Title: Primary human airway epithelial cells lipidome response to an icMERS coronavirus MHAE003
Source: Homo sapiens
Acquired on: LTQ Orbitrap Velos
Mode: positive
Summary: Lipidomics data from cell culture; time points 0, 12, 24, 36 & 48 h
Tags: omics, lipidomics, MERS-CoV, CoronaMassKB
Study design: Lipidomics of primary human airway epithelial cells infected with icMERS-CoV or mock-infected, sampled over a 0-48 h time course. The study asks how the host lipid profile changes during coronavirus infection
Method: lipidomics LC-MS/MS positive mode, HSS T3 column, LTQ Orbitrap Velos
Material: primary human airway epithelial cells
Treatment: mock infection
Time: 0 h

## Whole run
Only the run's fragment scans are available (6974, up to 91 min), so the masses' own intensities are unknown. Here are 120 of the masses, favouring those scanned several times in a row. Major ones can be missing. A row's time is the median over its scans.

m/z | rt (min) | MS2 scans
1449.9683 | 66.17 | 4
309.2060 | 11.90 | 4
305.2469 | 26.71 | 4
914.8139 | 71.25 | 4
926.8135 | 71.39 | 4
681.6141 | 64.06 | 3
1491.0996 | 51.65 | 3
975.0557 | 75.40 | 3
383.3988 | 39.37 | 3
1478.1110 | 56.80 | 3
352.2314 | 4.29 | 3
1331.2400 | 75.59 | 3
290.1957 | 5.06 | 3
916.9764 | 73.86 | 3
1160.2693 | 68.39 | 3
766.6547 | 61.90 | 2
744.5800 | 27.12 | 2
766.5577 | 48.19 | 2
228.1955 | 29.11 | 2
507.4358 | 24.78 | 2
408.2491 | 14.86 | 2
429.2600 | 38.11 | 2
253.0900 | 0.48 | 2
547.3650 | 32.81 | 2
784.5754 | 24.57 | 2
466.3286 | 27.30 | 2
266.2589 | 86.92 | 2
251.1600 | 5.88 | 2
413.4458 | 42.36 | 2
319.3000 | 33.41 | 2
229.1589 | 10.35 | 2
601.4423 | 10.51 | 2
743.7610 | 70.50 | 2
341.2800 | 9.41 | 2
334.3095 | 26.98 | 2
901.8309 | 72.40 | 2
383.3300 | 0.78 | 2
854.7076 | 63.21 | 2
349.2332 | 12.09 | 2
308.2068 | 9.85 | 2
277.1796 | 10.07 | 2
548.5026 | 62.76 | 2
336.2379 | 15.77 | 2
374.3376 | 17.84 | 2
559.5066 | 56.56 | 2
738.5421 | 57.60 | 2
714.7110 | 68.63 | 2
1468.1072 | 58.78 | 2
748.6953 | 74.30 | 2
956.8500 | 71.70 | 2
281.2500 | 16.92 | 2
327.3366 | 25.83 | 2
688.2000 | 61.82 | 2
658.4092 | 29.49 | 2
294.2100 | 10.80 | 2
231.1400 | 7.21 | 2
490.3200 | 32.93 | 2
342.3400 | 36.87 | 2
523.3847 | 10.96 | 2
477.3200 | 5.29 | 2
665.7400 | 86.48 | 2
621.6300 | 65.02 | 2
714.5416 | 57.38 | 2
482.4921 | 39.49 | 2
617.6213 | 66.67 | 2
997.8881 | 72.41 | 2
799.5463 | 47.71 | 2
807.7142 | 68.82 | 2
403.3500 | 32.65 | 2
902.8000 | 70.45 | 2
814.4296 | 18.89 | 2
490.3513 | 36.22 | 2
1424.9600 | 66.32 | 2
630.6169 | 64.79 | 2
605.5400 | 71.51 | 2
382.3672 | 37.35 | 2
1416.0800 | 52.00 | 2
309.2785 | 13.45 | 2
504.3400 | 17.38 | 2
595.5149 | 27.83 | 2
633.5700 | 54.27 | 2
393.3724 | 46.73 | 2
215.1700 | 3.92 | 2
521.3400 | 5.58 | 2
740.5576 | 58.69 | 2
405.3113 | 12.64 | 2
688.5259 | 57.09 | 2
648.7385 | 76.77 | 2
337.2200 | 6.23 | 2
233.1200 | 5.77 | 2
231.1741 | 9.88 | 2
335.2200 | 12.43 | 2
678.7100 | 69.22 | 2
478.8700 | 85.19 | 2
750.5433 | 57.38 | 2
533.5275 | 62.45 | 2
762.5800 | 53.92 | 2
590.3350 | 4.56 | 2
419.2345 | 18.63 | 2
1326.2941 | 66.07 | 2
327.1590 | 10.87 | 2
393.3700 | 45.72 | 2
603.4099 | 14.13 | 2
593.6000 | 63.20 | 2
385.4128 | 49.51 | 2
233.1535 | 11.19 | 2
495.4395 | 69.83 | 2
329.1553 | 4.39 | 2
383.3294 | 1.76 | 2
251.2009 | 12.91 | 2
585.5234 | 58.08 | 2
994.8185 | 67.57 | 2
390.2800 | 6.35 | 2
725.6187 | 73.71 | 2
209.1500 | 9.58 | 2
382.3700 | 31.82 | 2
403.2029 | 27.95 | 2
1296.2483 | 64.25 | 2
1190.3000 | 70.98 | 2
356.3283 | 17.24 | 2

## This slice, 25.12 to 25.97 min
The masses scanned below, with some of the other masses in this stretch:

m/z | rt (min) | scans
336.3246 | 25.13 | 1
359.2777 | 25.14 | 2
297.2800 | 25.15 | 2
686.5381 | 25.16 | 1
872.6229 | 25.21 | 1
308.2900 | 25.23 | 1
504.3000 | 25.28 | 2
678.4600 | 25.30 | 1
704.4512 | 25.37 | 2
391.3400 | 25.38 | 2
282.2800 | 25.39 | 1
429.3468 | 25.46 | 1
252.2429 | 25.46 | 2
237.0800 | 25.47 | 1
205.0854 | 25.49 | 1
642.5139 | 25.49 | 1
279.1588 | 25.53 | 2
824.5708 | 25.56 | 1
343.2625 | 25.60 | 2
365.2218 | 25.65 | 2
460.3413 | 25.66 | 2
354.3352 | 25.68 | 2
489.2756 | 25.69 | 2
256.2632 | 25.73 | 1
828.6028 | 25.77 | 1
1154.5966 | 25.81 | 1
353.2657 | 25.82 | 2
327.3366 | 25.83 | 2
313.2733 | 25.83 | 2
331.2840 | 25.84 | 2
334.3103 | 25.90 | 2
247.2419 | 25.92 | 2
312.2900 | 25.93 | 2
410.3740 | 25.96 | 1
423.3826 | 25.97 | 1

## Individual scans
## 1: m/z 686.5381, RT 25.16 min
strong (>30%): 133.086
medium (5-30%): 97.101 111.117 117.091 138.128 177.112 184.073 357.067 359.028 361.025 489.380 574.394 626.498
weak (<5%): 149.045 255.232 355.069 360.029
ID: Likely formula C35H72O11 ([M+NH4]+, ion C35H76NO11+). Estimated probability 0.91. Class: Organooxygen compounds.
Candidates for C35H72O11 [M+NH4]+, with the chance of each:
  CCCCCCCCCCCCCCCOCCOCCOCCOCCOCCOCCOCCOCCOCCOCCO (0.44)
  none of these (0.56)
Peak assignments:
  97.101: C7H13+
  111.117: C8H15+
  117.091: C6H13O2+
  133.086: C6H13O3+
  149.045: C5H9O5+
  177.112: C8H17O4+
  255.232: C16H31O2+

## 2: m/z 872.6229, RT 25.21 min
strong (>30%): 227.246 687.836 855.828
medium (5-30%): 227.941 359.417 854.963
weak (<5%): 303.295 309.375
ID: Tentative composition C44H90NO15+. This scan alone may not settle the call. Some main peaks are unassigned, so the spectrum may be mixed.

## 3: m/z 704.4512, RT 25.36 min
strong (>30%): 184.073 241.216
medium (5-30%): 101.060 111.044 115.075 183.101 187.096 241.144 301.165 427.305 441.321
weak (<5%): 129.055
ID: Ranked ion formulas (unconfirmed): C43H62NO7+ 0.11. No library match.

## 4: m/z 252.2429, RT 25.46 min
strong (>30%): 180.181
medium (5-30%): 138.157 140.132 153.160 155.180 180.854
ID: The ion is C15H30N3+. This scan alone may not settle the call. Some main peaks are unassigned, so the spectrum may be mixed.

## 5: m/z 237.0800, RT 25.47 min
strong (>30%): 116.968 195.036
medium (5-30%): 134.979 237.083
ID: Likely inorganic or metal-containing ion. Estimated probability 0.93.

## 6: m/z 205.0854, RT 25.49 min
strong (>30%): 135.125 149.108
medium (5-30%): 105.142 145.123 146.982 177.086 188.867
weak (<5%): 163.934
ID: The ion is C12H13O3+. This scan alone may not settle the call. Some main peaks are unassigned, so the spectrum may be mixed.

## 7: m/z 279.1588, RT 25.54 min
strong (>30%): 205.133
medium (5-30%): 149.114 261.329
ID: The ion is C16H23O4+. This scan alone may not settle the call. Some main peaks are unassigned, so the spectrum may be mixed.

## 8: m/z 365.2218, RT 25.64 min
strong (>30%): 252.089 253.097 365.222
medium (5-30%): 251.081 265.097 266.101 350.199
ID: Likely formula C23H28N2O2 ([M+H]+, ion C23H29N2O2+). Estimated probability 0.97. Class: Anthracenes.
Candidates for C23H28N2O2 [M+H]+, with the chance of each:
  1-(methylamino)-4-(octylamino)anthracene-9,10-dione, CCCCCCCCNc1ccc(NC)c2c1C(=O)c1ccccc1C2=O (0.47)
  1-(2-ethylhexylamino)-4-(methylamino)anthracene-9,10-dione, CCCCC(CC)CNc1ccc(NC)c2c1C(=O)c1ccccc1C2=O (0.18)
  none of these (0.35)
Peak assignments:
  251.081: C15H11N2O2+
  252.089: C15H12N2O2+•
  253.097: C15H13N2O2+
  265.097: C16H13N2O2+
  350.199: C22H26N2O2+•
  365.222: precursor

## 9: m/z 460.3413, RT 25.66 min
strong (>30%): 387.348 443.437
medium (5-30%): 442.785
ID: The ion is C28H46NO4+. This scan alone may not settle the call. Some main peaks are unassigned, so the spectrum may be mixed.

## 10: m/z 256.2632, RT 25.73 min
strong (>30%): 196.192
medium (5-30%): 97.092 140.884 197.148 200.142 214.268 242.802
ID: Tentative composition C16H34NO+. This scan alone may not settle the call. Some main peaks are unassigned, so the spectrum may be mixed.

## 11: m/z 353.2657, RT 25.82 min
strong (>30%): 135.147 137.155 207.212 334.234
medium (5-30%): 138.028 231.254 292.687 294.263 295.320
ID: Tentative composition C19H38NaO4+. This ion alone may not settle the call. Some main peaks are unassigned, so the spectrum may be mixed.

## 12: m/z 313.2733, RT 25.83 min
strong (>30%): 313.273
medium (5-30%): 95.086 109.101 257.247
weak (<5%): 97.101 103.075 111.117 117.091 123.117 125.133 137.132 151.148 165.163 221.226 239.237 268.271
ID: Probably MG 16:0, C19H38O4, as [M+H-H2O]+. Estimated probability 0.74.
Peak assignments:
  95.086: C7H11+
  97.101: C7H13+
  103.075: C5H11O2+
  109.101: C8H13+
  111.117: C8H15+
  117.091: C6H13O2+
  123.117: C9H15+
  125.133: C9H17+
  137.132: C10H17+
  151.148: C11H19+
  165.163: C12H21+
  221.226: C16H29+ (loss of C3H8O3)
  239.237: C16H31O+ (loss of C3H6O2)
  257.247: C16H33O2+ (loss of C3H4O)
  313.273: precursor

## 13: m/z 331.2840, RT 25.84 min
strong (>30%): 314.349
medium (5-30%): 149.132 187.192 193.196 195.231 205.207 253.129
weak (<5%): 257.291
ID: Tentative composition C19H39O4+. This scan alone may not settle the call. Some main peaks are unassigned, so the spectrum may be mixed.

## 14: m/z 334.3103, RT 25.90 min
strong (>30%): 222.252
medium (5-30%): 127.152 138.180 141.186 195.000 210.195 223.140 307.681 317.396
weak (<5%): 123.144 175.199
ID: The ion is C22H40NO+. This scan alone may not settle the call. Some main peaks are unassigned, so the spectrum may be mixed.

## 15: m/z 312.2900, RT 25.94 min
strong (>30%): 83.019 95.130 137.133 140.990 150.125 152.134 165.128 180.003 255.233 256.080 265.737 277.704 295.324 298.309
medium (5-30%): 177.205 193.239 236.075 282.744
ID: The ion is C19H38NO2+. This scan alone may not settle the call. Some main peaks are unassigned, so the spectrum may be mixed.

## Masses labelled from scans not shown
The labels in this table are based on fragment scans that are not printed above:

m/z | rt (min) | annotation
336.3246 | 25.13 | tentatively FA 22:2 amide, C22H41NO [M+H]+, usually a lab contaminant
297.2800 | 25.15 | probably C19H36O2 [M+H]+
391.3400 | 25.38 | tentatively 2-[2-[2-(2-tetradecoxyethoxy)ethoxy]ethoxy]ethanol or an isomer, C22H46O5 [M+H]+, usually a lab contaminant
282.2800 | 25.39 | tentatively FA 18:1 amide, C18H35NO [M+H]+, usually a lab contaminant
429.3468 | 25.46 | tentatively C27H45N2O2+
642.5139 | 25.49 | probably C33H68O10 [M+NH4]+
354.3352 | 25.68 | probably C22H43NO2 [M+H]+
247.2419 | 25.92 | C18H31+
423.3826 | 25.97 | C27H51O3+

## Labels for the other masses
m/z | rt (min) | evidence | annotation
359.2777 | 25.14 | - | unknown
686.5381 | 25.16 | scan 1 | probably C35H72O11 [M+NH4]+
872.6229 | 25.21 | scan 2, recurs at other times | tentatively C44H90NO15+ (the spectrum may be mixed) (perhaps background, or a peak's tail)
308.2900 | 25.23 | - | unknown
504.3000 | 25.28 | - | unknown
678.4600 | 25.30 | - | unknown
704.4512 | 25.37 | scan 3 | unknown
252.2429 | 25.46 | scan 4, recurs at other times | probably C15H30N3+ (the spectrum may be mixed) (perhaps background, or a peak's tail)
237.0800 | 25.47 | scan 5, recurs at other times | probably an inorganic or metal-containing ion (perhaps background, or a peak's tail)
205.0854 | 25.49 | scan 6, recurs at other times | probably C12H13O3+ (the spectrum may be mixed) (perhaps background, or a peak's tail)
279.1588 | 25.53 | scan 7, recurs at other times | probably C16H23O4+ (the spectrum may be mixed) (perhaps background, or a peak's tail)
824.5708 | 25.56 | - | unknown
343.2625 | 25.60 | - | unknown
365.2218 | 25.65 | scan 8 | probably C23H28N2O2 [M+H]+
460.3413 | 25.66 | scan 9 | probably C28H46NO4+ (the spectrum may be mixed)
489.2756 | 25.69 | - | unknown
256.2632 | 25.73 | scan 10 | tentatively C16H34NO+ (the spectrum may be mixed)
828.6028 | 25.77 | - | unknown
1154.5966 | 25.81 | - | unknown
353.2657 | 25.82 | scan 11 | tentatively C19H38NaO4+ (the spectrum may be mixed)
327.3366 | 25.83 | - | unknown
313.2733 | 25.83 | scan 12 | likely MG 16:0, C19H38O4 [M+H-H2O]+
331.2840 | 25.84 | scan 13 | tentatively C19H39O4+ (the spectrum may be mixed)
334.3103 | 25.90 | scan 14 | probably C22H40NO+ (the spectrum may be mixed)
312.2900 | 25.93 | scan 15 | probably C19H38NO2+ (the spectrum may be mixed)
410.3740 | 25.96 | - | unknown